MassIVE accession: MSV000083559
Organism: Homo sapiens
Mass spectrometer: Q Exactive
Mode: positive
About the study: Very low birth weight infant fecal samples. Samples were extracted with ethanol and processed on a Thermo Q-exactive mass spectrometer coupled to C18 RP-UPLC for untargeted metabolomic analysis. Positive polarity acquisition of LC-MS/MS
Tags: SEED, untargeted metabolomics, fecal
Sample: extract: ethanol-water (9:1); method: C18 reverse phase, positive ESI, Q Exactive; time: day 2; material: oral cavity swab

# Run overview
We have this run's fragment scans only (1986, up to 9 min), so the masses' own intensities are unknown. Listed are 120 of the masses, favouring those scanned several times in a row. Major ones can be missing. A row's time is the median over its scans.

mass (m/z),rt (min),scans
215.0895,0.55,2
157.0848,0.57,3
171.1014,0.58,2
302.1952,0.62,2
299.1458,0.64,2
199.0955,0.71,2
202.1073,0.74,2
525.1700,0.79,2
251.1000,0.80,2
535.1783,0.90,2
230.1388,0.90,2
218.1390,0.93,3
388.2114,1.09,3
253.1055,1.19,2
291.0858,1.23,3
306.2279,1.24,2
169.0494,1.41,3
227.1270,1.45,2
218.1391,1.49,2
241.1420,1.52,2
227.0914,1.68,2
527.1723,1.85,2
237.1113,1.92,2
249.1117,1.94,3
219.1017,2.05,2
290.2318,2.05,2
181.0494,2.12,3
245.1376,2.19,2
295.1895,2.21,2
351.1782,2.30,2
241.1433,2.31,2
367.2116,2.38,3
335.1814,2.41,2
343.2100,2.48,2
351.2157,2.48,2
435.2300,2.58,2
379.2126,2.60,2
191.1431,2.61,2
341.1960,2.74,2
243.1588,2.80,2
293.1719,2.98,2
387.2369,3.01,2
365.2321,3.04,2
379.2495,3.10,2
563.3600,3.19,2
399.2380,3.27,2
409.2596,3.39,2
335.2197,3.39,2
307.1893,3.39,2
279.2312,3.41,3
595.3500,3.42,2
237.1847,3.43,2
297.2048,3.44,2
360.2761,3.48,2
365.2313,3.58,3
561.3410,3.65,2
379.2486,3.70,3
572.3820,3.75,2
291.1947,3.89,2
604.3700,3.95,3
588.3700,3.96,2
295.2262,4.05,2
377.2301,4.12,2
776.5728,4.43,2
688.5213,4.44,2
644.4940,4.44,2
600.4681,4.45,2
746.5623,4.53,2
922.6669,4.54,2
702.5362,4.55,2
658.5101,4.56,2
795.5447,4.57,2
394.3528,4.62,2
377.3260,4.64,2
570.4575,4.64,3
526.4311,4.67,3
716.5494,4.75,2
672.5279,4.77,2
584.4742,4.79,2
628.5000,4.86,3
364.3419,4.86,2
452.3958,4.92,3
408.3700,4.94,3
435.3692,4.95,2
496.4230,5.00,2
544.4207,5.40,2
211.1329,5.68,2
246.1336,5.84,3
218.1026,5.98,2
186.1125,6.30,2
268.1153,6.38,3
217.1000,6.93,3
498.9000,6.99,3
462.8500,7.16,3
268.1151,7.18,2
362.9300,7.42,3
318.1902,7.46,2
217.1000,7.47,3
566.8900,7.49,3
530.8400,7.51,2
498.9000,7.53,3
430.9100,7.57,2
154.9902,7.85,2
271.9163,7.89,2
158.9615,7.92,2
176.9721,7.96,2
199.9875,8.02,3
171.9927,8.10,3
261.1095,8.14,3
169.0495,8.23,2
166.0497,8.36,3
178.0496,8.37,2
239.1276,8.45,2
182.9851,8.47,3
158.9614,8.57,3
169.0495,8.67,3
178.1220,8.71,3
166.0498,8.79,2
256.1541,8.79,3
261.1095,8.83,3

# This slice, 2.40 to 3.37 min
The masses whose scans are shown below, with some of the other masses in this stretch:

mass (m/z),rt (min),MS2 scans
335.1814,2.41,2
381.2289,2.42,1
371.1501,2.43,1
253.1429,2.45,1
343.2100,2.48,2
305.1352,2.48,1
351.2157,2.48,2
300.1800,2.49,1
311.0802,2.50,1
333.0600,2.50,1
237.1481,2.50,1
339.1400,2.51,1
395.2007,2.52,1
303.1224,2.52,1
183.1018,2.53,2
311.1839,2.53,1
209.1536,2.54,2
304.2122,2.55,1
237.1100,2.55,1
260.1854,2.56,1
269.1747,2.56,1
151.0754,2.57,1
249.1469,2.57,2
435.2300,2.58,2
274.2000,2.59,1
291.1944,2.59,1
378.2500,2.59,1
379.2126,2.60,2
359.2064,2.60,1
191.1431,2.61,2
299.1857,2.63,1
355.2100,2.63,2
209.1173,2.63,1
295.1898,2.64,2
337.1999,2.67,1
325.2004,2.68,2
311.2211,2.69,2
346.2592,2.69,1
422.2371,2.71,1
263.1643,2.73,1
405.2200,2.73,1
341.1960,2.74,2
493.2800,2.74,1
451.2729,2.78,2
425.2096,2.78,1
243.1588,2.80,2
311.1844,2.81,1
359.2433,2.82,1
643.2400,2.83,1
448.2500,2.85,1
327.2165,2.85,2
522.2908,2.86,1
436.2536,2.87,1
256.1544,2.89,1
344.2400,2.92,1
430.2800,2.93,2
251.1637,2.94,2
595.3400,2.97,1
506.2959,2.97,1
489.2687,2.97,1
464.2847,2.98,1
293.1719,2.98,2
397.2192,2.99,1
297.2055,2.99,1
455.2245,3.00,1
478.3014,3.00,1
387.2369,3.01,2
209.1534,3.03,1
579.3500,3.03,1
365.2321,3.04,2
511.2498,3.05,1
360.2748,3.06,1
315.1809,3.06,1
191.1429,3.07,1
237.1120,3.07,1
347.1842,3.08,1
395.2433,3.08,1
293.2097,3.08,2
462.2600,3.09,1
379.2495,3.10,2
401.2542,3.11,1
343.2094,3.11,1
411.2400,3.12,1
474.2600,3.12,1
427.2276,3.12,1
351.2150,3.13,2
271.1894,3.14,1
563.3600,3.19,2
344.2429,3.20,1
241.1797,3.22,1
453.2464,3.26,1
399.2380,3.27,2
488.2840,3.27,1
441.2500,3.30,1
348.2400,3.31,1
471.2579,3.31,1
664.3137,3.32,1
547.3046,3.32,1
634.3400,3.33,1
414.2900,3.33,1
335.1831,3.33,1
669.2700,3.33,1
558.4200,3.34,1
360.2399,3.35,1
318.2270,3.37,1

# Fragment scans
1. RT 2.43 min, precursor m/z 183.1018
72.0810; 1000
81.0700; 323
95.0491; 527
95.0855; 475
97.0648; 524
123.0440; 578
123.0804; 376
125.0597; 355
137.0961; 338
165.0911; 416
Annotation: Composition C10H15O3+; not identified further.
Peak assignments:
- 165.0911 = C10H13O2+ (H2O lost)
- 137.0961 = C9H13O+ (CH2O2 lost)
- 125.0597 = C7H9O2+ (C3H6O lost)
- 123.0440 = C7H7O2+ (C3H8O lost)
- 97.0648 = C6H9O+ (C4H6O2 lost)
- 95.0855 = C7H11+ (C3H4O3 lost)
- 95.0491 = C6H7O+ (C4H8O2 lost)
- 81.0700 = C6H9+

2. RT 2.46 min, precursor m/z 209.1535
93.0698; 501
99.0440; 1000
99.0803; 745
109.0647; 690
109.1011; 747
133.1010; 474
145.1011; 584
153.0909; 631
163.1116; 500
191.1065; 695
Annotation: C13H21O2+; most likely C13H20O2 as [M+H]+. No structure assigned.
Peak assignments:
- 163.1116 = C11H15O+ (C2H6O lost)
- 153.0909 = C9H13O2+ (C4H8 lost)
- 145.1011 = C11H13+
- 133.1010 = C10H13+ (C3H8O2 lost)
- 109.1011 = C8H13+
- 109.0647 = C7H9O+
- 99.0803 = C6H11O+
- 99.0440 = C5H7O2+
- 93.0698 = C7H9+

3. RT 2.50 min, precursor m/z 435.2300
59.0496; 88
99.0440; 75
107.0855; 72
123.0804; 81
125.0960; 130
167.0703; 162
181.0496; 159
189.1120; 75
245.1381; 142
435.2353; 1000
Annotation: Formula candidates: C24H36O5P+ 0.34. Low-mass fragments fit 107.0855 C8H11+, 59.0496 C3H7O+.

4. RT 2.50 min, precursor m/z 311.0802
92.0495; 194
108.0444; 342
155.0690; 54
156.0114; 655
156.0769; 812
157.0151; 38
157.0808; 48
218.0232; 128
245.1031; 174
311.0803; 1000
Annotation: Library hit: Sulfadimethoxine; C12H14N4O4S; [M+H]+; c1cc(N)ccc1S(=O)(=O)Nc1cc(OC)nc(OC)n1. The spectrum does not separate it from Sulfadoxine (COc1ncnc(NS(=O)(=O)c2ccc(N)cc2)c1OC). Compound class: Benzenoids > Benzene and substituted derivatives.
Peak assignments:
- 311.0803 = precursor
- 245.1031 = C12H13N4O2+ (H2O2S lost)
- 218.0232 = C6H8N3O4S+ (C6H7N lost)
- 156.0769 = C6H10N3O2+
- 156.0114 = C6H6NO2S+
- 108.0444 = C6H6NO+
- 92.0495 = C6H6N+

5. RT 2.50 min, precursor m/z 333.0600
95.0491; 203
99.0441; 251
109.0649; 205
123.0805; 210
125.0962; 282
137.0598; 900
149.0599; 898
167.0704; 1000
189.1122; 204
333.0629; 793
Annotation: Elutes with scan 4, and the two masses fit one molecule, C12H14N4O4S, as [M+H]+ there and [M+Na]+ here. Without that clue: Formula candidates: C16H13O8+ 0.65. If C16H13O8+: peaks explained: 149.0599 C9H9O2+, 137.0598 C8H9O2+, 99.0441 C5H7O2+, 95.0491 C6H7O+.

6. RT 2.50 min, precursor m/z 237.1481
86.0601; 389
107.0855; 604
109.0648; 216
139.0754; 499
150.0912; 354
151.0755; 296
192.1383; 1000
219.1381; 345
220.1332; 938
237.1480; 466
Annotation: C14H21O3+; most likely C14H20O3 as [M+H]+. No structure assigned.
Peak assignments:
- 237.1480 = precursor
- 219.1381 = C14H19O2+ (H2O lost)
- 151.0755 = C9H11O2+ (C5H10O lost)
- 139.0754 = C8H11O2+ (C6H10O lost)
- 109.0648 = C7H9O+
- 107.0855 = C8H11+

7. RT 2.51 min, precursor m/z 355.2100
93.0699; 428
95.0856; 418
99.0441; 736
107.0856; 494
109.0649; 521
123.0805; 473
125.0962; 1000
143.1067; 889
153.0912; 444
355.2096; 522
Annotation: Tentative composition C19H31O6+. A better scan would help confirm this.
Peak assignments:
- 355.2096 = precursor
- 153.0912 = C9H13O2+
- 143.1067 = C8H15O2+
- 109.0649 = C7H9O+
- 107.0856 = C8H11+
- 99.0441 = C5H7O2+
- 95.0856 = C7H11+
- 93.0699 = C7H9+

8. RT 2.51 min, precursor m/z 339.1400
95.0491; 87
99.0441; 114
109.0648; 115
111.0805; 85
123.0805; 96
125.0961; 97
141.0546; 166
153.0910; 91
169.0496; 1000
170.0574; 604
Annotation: Tentative composition C15H24NaO7+. The call may need more than this one scan.
Peak assignments:
- 170.0574 = C8H10O4+•
- 169.0496 = C8H9O4+
- 153.0910 = C9H13O2+
- 141.0546 = C7H9O3+
- 111.0805 = C7H11O+
- 109.0648 = C7H9O+
- 99.0441 = C5H7O2+
- 95.0491 = C6H7O+

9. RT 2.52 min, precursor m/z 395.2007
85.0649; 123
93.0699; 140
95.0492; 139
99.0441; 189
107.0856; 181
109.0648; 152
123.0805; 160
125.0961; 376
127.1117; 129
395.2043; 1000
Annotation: Formula candidates: C28H27O2+ 0.75; C20H31N2O4S+ 0.23. If C28H27O2+: assigned product ions: 127.1117 C8H15O+, 109.0648 C7H9O+, 107.0856 C8H11+, 99.0441 C5H7O2+, 95.0492 C6H7O+, 93.0699 C7H9+, 85.0649 C5H9O+.

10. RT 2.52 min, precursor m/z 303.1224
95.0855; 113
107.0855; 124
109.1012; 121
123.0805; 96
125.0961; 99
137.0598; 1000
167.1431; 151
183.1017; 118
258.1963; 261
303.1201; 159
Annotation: Tentative composition C17H19O5+.
Peak assignments:
- 303.1201 = precursor
- 183.1017 = C10H15O3+
- 137.0598 = C8H9O2+
- 109.1012 = C8H13+
- 107.0855 = C8H11+
- 95.0855 = C7H11+

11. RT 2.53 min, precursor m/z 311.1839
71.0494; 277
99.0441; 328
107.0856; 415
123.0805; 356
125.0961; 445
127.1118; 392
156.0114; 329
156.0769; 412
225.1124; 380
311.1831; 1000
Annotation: Tentative composition C17H27O5+. A better scan would help confirm this.
Peak assignments:
- 311.1831 = precursor
- 225.1124 = C12H17O4+ (C5H10O lost)
- 127.1118 = C8H15O+
- 107.0856 = C8H11+
- 99.0441 = C5H7O2+
- 71.0494 = C4H7O+
Chance of each structure for C17H26O5 [M+H]+:
- 0.15 Botrydial, CC(=O)OC1CC(C)C(C=O)C2(O)C1C(C)(C)CC2(C)C=O
- 0.04 Penisporolide B, CCCC(=O)CCC1CCC2(CC3OC(=O)C(C)(C)C3O2)O1
- 0.81 other

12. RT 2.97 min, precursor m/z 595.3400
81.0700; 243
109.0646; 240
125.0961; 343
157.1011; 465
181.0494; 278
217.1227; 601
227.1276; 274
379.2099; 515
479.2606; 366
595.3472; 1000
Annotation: Low-mass fragments fit 157.1011 C12H13+, 81.0700 C6H9+.

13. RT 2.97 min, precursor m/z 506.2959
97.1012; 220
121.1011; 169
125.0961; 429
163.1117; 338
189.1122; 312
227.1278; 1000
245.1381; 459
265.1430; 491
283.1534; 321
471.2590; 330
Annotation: Tentative composition C24H44NO10+.
Peak assignments:
- 471.2590 = C24H39O9+ (H2O + NH3 lost)
- 283.1534 = C15H23O5+
- 265.1430 = C15H21O4+
- 245.1381 = C12H21O5+
- 227.1278 = C12H19O4+
- 189.1122 = C9H17O4+
- 163.1117 = C11H15O+
- 97.1012 = C7H13+

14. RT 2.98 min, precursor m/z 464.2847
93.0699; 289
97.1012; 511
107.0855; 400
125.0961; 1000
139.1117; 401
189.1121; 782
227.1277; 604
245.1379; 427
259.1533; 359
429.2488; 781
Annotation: Tentative composition C22H42NO9+.
Peak assignments:
- 429.2488 = C22H37O8+ (H2O + NH3 lost)
- 259.1533 = C13H23O5+
- 245.1379 = C12H21O5+
- 227.1277 = C12H19O4+
- 189.1121 = C9H17O4+
- 139.1117 = C9H15O+
- 107.0855 = C8H11+
- 97.1012 = C7H13+
- 93.0699 = C7H9+

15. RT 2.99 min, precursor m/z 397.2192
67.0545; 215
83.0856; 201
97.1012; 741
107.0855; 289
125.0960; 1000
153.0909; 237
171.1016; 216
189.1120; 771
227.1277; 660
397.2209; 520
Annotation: Formula candidates: C21H33O7+ 0.11. Low-mass fragments fit 107.0855 C8H11+, 97.1012 C7H13+, 83.0856 C6H11+, 67.0545 C5H7+.

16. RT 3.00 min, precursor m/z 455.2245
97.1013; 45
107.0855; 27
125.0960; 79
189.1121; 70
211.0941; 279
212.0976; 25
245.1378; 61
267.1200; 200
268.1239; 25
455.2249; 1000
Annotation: Tentative composition C21H36NaO9+.
Peak assignments:
- 455.2249 = precursor
- 267.1200 = C12H20NaO5+
- 245.1378 = C12H21O5+
- 211.0941 = C9H16NaO4+
- 189.1121 = C9H17O4+
- 107.0855 = C8H11+
- 97.1013 = C7H13+

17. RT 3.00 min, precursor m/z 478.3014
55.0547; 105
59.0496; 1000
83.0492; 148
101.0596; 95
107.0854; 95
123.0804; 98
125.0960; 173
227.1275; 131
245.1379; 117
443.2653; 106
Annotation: C23H44NO9+; most likely C23H40O9 as [M+NH4]+. No structure assigned.
Peak assignments:
- 443.2653 = C23H39O8+ (H2O + NH3 lost)
- 245.1379 = C12H21O5+
- 227.1275 = C12H19O4+
- 107.0854 = C8H11+
- 101.0596 = C5H9O2+
- 83.0492 = C5H7O+
- 59.0496 = C3H7O+
- 55.0547 = C4H7+

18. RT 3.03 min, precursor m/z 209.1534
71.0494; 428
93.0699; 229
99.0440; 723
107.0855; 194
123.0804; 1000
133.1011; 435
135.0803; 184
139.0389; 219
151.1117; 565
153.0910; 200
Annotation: C13H21O2+; most likely C13H20O2 as [M+H]+. No structure assigned.
Peak assignments:
- 153.0910 = C9H13O2+ (C4H8 lost)
- 151.1117 = C10H15O+ (C3H6O lost)
- 133.1011 = C10H13+ (C3H8O2 lost)
- 107.0855 = C8H11+
- 99.0440 = C5H7O2+
- 93.0699 = C7H9+
- 71.0494 = C4H7O+
Chance of each structure for C13H20O2 [M+H]+:
- 0.11 CC(=O)C=CC12OC1(C)CCCC2(C)C
- 0.09 3,5,5-trimethyl-4-(3-oxobutyl)cyclohex-2-en-1-one, CC(=O)CCC1C(C)=CC(=O)CC1(C)C
- 0.80 other

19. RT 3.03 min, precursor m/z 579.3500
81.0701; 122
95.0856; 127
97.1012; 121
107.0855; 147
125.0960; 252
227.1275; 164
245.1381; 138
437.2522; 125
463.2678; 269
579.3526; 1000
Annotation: Formula candidates: C30H52NaO9+ 0.14. Low-mass fragments fit 107.0855 C8H11+, 97.1012 C7H13+, 95.0856 C7H11+, 81.0701 C6H9+.

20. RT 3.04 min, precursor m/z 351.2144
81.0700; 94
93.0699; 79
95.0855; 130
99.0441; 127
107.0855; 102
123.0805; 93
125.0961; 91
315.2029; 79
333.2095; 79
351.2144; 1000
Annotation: C20H31O5+; most likely C20H30O5 as [M+H]+. No structure assigned. A better scan would help confirm this.
Peak assignments:
- 351.2144 = precursor
- 107.0855 = C8H11+
- 99.0441 = C5H7O2+
- 95.0855 = C7H11+
- 93.0699 = C7H9+
- 81.0700 = C6H9+

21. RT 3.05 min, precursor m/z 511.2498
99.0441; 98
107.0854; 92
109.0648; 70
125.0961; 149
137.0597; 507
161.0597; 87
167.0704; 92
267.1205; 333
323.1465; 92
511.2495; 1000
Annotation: Tentative composition C24H40NaO10+. A better scan would help confirm this.
Peak assignments:
- 511.2495 = precursor
- 323.1465 = C15H24NaO6+
- 267.1205 = C12H20NaO5+
- 167.0704 = C9H11O3+
- 161.0597 = C10H9O2+
- 137.0597 = C8H9O2+
- 109.0648 = C7H9O+
- 107.0854 = C8H11+
- 99.0441 = C5H7O2+

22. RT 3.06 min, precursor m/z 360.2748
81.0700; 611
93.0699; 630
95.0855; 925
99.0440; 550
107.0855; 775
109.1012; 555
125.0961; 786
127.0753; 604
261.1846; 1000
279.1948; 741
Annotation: Composition C19H38NO5+; not identified further. Class: Fatty Acyls. A better scan would help confirm this.
Peak assignments:
- 279.1948 = C17H27O3+
- 261.1846 = C17H25O2+
- 127.0753 = C7H11O2+
- 109.1012 = C8H13+
- 107.0855 = C8H11+
- 99.0440 = C5H7O2+
- 95.0855 = C7H11+
- 93.0699 = C7H9+
- 81.0700 = C6H9+

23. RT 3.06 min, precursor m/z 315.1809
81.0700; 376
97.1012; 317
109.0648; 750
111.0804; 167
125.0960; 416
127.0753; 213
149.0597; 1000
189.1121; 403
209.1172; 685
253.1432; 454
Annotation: Formula candidates: C16H27O6+ 0.57. If C16H27O6+: peaks explained: 253.1432 C14H21O4+, 209.1172 C12H17O3+, 189.1121 C9H17O4+, 149.0597 C9H9O2+, 127.0753 C7H11O2+, 111.0804 C7H11O+, 109.0648 C7H9O+, 97.1012 C7H13+, 81.0700 C6H9+.

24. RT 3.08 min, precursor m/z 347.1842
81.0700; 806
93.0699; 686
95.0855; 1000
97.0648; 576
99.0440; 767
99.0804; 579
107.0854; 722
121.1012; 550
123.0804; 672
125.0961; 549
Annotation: C20H27O5+; most likely C20H26O5 as [M+H]+. No structure assigned.
Peak assignments:
- 107.0854 = C8H11+
- 99.0804 = C6H11O+
- 99.0440 = C5H7O2+
- 97.0648 = C6H9O+
- 95.0855 = C7H11+
- 93.0699 = C7H9+
- 81.0700 = C6H9+

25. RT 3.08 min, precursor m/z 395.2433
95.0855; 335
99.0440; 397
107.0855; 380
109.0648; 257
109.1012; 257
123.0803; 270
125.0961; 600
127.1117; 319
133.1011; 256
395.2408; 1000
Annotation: Tentative composition C22H35O6+.
Peak assignments:
- 395.2408 = precursor
- 133.1011 = C10H13+
- 127.1117 = C8H15O+
- 109.1012 = C8H13+
- 109.0648 = C7H9O+
- 107.0855 = C8H11+
- 99.0440 = C5H7O2+
- 95.0855 = C7H11+
Chance of each structure for C22H34O6 [M+H]+:
- 0.23 CC1(C)OC2(CCC(C)(C3CCC(C4(C)CCC(=O)O4)O3)O2)C2(C)CCC1O2
- 0.77 other

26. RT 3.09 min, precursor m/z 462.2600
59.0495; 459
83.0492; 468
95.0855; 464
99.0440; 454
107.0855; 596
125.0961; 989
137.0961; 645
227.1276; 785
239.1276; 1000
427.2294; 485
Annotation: Tentative composition C22H37N3NaO6+. The call may need more than this one scan.
Peak assignments:
- 239.1276 = C13H19O4+
- 227.1276 = C12H19O4+
- 137.0961 = C9H13O+
- 107.0855 = C8H11+
- 99.0440 = C5H7O2+
- 95.0855 = C7H11+
- 83.0492 = C5H7O+
- 59.0495 = C3H7O+

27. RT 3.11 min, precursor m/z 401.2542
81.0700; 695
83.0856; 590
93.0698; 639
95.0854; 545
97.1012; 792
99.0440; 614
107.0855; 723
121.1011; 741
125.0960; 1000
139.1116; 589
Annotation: C21H37O7+; most likely C21H36O7 as [M+H]+. No structure assigned. A better scan would help confirm this.
Peak assignments:
- 139.1116 = C9H15O+
- 107.0855 = C8H11+
- 99.0440 = C5H7O2+
- 97.1012 = C7H13+
- 95.0854 = C7H11+
- 93.0698 = C7H9+
- 83.0856 = C6H11+
- 81.0700 = C6H9+

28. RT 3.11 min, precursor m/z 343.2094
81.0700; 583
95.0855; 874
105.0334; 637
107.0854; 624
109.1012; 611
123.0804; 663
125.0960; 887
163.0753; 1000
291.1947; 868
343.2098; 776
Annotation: Tentative composition C18H31O6+.
Peak assignments:
- 343.2098 = precursor
- 163.0753 = C10H11O2+
- 109.1012 = C8H13+
- 107.0854 = C8H11+
- 105.0334 = C7H5O+
- 95.0855 = C7H11+
- 81.0700 = C6H9+

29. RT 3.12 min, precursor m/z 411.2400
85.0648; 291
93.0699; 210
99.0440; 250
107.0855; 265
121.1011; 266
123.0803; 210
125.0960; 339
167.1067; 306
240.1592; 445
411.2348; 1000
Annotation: Tentative composition C22H35O7+. A better scan would help confirm this.
Peak assignments:
- 411.2348 = precursor
- 167.1067 = C10H15O2+
- 107.0855 = C8H11+
- 99.0440 = C5H7O2+
- 93.0699 = C7H9+
- 85.0648 = C5H9O+

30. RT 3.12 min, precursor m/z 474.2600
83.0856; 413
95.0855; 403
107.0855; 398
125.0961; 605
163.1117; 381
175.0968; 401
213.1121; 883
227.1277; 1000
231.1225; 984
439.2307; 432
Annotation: Tentative composition C21H42NNaO7P+. The call may need more than this one scan.
Peak assignments:
- 227.1277 = C12H19O4+
- 213.1121 = C11H17O4+
- 175.0968 = C8H15O4+
- 163.1117 = C11H15O+
- 107.0855 = C8H11+
- 95.0855 = C7H11+
- 83.0856 = C6H11+

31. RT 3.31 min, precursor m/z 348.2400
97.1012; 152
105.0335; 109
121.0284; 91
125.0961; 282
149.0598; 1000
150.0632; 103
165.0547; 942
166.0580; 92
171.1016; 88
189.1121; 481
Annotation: C17H34NO6+; most likely C17H30O6 as [M+NH4]+. No structure assigned.
Peak assignments:
- 189.1121 = C9H17O4+
- 171.1016 = C9H15O3+
- 165.0547 = C9H9O3+
- 149.0598 = C9H9O2+
- 121.0284 = C7H5O2+
- 105.0335 = C7H5O+
- 97.1012 = C7H13+

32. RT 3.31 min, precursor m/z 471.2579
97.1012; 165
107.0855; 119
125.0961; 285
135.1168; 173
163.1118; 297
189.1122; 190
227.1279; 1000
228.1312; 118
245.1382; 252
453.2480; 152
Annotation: C24H39O9+; most likely C24H38O9 as [M+H]+. No structure assigned.
Peak assignments:
- 453.2480 = C24H37O8+ (H2O lost)
- 245.1382 = C12H21O5+
- 227.1279 = C12H19O4+
- 189.1122 = C9H17O4+
- 163.1118 = C11H15O+
- 135.1168 = C10H15+
- 107.0855 = C8H11+
- 97.1012 = C7H13+

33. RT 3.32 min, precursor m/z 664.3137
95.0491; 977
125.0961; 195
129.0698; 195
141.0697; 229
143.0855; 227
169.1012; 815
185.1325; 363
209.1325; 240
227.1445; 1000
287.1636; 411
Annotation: C30H50NO15+; most likely C30H46O15 as [M+NH4]+. No structure assigned. A better scan would help confirm this.
Peak assignments:
- 287.1636 = C18H23O3+
- 227.1445 = C16H19O+
- 209.1325 = C16H17+
- 185.1325 = C14H17+
- 169.1012 = C13H13+
- 143.0855 = C11H11+
- 141.0697 = C11H9+
- 129.0698 = C10H9+
- 95.0491 = C6H7O+

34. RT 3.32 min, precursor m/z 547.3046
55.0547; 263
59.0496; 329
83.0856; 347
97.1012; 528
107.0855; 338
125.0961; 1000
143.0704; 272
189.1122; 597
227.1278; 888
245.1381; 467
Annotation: Tentative composition C26H47N2O8S+. The call may need more than this one scan.
Peak assignments:
- 245.1381 = C12H21O5+
- 227.1278 = C12H19O4+
- 189.1122 = C9H17O4+
- 143.0704 = C7H11O3+
- 107.0855 = C8H11+
- 97.1012 = C7H13+
- 83.0856 = C6H11+
- 59.0496 = C3H7O+
- 55.0547 = C4H7+
Chance of each structure for C26H43NO8S [M+NH4]+:
- 0.08 CC(CCC(=O)NCC(=O)O)C1CCC2C3C(O)CC4CC(OS(=O)(=O)O)CCC4(C)C3CCC12C
- 0.05 glycochenodeoxycholic acid 7-sulfate, CC(CCC(=O)NCC(=O)O)C1CCC2C3C(OS(=O)(=O)O)CC4CC(O)CCC4(C)C3CCC12C
- 0.03 glycodeoxycholic acid 3-sulfate, CC(CCC(=O)NCC(=O)O)C1CCC2C3CCC4CC(OS(=O)(=O)O)CCC4(C)C3CC(O)C12C
- 0.84 other

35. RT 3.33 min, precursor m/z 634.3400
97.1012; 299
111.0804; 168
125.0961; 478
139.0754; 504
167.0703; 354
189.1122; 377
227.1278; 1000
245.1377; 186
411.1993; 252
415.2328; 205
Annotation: Tentative composition C30H52NO13+.
Peak assignments:
- 415.2328 = C21H35O8+
- 411.1993 = C21H31O8+
- 245.1377 = C12H21O5+
- 227.1278 = C12H19O4+
- 189.1122 = C9H17O4+
- 167.0703 = C9H11O3+
- 139.0754 = C8H11O2+
- 111.0804 = C7H11O+
- 97.1012 = C7H13+

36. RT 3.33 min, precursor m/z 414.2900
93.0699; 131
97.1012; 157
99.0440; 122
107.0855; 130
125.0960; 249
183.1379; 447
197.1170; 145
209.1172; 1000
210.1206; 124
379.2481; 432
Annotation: Low-mass fragments fit 107.0855 C8H11+, 97.1012 C7H13+, 93.0699 C7H9+.

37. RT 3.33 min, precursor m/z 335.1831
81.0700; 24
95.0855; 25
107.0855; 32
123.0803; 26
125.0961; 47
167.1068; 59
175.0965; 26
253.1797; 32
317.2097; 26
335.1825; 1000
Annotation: C17H28NaO5+; most likely C17H28O5 as [M+Na]+. No structure assigned.
Peak assignments:
- 335.1825 = precursor
- 253.1797 = C15H25O3+ (C2H3NaO2 lost)
- 175.0965 = C8H15O4+
- 167.1068 = C10H15O2+
- 107.0855 = C8H11+
- 95.0855 = C7H11+
- 81.0700 = C6H9+

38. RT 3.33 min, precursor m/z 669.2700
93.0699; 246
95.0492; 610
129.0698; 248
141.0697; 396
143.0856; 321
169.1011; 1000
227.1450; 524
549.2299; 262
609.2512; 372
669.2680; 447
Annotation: Elutes with scan 33, and together they fit one molecule, C30H46O15, as [M+NH4]+ there and [M+Na]+ here. Without that clue: Precursor loses C2H4O2 to 609.2512. Low-mass fragments fit 169.1011 C13H13+, 143.0856 C11H11+, 141.0697 C11H9+, 129.0698 C10H9+, 93.0699 C7H9+.

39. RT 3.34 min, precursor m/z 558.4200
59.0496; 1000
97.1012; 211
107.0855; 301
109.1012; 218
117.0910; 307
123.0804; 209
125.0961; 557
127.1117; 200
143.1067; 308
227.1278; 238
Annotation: [M+NH4]+ of C27H56O10, probably PPG (9), CC(O)COC(C)COC(C)COC(C)COC(C)COC(C)COC(C)COC(C)COC(C)CO. Class: Organooxygen compounds.
Peak assignments:
- 227.1278 = C12H19O4+
- 143.1067 = C8H15O2+
- 127.1117 = C8H15O+
- 117.0910 = C6H13O2+
- 109.1012 = C8H13+
- 107.0855 = C8H11+
- 97.1012 = C7H13+
- 59.0496 = C3H7O+
Chance of each structure for C27H56O10 [M+NH4]+:
- 0.87 PPG (9), CC(O)COC(C)COC(C)COC(C)COC(C)COC(C)COC(C)COC(C)COC(C)CO
- 0.13 other

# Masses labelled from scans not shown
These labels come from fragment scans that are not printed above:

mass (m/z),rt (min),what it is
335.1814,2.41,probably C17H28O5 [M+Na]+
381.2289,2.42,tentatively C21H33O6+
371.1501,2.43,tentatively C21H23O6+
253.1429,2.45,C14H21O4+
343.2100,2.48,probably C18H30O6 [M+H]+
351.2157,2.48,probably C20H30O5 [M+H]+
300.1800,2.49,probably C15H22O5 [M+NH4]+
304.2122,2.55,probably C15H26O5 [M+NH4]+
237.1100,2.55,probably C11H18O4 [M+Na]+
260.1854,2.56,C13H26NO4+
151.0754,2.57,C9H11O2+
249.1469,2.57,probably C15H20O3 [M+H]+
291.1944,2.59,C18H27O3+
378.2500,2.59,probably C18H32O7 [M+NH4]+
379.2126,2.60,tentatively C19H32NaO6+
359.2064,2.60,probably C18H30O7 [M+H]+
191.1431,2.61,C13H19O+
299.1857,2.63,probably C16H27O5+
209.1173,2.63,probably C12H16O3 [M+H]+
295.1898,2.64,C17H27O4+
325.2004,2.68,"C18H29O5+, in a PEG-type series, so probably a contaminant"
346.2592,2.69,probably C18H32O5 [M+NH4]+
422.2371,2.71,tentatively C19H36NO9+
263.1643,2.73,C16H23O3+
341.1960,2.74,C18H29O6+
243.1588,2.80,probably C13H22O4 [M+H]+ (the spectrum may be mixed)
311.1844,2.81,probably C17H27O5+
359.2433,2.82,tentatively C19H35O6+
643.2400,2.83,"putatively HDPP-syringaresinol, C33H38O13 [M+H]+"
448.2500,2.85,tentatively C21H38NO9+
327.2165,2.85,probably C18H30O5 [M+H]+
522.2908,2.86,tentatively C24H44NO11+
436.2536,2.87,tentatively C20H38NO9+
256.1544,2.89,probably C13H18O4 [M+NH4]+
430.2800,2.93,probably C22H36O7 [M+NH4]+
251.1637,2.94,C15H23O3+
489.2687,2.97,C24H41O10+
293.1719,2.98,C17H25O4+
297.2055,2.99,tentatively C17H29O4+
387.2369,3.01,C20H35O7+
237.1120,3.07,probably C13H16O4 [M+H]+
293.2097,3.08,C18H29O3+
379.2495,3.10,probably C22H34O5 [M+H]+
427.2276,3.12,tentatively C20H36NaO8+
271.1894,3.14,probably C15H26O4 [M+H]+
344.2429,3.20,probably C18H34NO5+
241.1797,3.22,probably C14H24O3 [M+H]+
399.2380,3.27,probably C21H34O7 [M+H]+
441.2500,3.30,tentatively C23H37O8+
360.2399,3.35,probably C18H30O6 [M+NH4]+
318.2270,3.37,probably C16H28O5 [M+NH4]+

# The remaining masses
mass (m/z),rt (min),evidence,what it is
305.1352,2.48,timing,probably [M+Na]+ of the molecule that gives 300.1800 (C15H22O5)
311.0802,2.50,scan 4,"putatively Sulfadimethoxine or an isomer, C12H14N4O4S [M+H]+, often an added standard"
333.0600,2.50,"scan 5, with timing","probably [M+Na]+ of the molecule that gives 311.0802 (putatively Sulfadimethoxine or an isomer), often an added standard"
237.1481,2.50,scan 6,"probably C14H20O3 [M+H]+, in a PEG-type series, so probably a contaminant"
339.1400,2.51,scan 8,tentatively C15H24NaO7+
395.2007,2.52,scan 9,unassigned
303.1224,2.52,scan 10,tentatively C17H19O5+
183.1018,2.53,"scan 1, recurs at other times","C10H15O3+ (perhaps background, or a peak's tail)"
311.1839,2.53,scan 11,tentatively C17H27O5+
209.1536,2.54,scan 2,probably C13H20O2 [M+H]+
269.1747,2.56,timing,probably [M+H-H2O]+ of the molecule that gives 304.2122 (C15H26O5)
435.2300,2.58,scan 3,unassigned
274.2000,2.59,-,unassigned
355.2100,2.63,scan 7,tentatively C19H31O6+
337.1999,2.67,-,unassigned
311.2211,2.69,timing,probably [M+H-H2O]+ of the molecule that gives 346.2592 (C18H32O5)
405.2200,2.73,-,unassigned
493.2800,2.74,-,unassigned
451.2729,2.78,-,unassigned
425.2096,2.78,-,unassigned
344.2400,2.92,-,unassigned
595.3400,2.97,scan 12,unassigned
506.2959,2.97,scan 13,tentatively C24H44NO10+
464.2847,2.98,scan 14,tentatively C22H42NO9+
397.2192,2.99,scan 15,unassigned
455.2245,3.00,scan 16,tentatively C21H36NaO9+
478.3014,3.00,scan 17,probably C23H40O9 [M+NH4]+
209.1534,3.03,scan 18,probably C13H20O2 [M+H]+
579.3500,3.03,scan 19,unassigned
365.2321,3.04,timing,probably [M+H-2H2O]+ of the molecule that gives 401.2542 (C21H36O7)
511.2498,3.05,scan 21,tentatively C24H40NaO10+
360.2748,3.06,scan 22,probably C19H38NO5+
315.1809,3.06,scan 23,unassigned
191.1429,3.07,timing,probably [M+H-H2O]+ of the molecule that gives 209.1534 (C13H20O2)
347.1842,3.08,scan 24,probably C20H26O5 [M+H]+
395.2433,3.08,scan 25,"tentatively C22H35O6+, in a PEG-type series, so probably a contaminant"
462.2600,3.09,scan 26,tentatively C22H37N3NaO6+
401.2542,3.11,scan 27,probably C21H36O7 [M+H]+
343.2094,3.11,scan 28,tentatively C18H31O6+
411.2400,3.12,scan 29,tentatively C22H35O7+
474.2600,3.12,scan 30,tentatively C21H42NNaO7P+
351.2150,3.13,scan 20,"probably C20H30O5 [M+H]+, in a PEG-type series, so probably a contaminant"
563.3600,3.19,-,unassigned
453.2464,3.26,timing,probably [M+H-H2O]+ of the molecule that gives 471.2579 (C24H38O9)
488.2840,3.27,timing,probably [M+NH4]+ of the molecule that gives 471.2579 (C24H38O9)
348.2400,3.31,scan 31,probably C17H30O6 [M+NH4]+
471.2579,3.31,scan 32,probably C24H38O9 [M+H]+
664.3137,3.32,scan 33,probably C30H46O15 [M+NH4]+
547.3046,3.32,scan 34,tentatively C26H47N2O8S+
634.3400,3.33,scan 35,tentatively C30H52NO13+
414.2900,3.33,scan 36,unassigned
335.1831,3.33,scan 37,probably C17H28O5 [M+Na]+
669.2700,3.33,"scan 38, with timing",probably [M+Na]+ of the molecule that gives 664.3137 (C30H46O15)
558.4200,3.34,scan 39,"likely PPG (9), C27H56O10 [M+NH4]+, usually a lab contaminant"

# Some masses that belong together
- At 2.49 min, 2 masses probably come from one molecule, C15H22O5: 300.1800 [M+NH4]+ and 305.1352 [M+Na]+.
- At 2.50 min, 2 masses probably come from one molecule, putatively Sulfadimethoxine or an isomer (C12H14N4O4S), often an added standard: 311.0802 [M+H]+ and 333.0600 [M+Na]+.
- At 2.55 min, 2 masses probably come from one molecule, C15H26O5: 304.2122 [M+NH4]+ and 269.1747 [M+H-H2O]+.
- At 2.69 min, 2 masses probably come from one molecule, C18H32O5: 346.2592 [M+NH4]+ and 311.2211 [M+H-H2O]+.
- At 3.03 min, 2 masses probably come from one molecule, C13H20O2: 209.1534 [M+H]+ and 191.1429 [M+H-H2O]+.
- At 3.11 min, 2 masses probably come from one molecule, C21H36O7: 401.2542 [M+H]+ and 365.2321 [M+H-2H2O]+.
- At 3.31 min, 3 masses probably come from one molecule, C24H38O9: 471.2579 [M+H]+, 488.2840 [M+NH4]+ and 453.2464 [M+H-H2O]+.
- At 3.32 min, 2 masses probably come from one molecule, C30H46O15: 664.3137 [M+NH4]+ and 669.2700 [M+Na]+.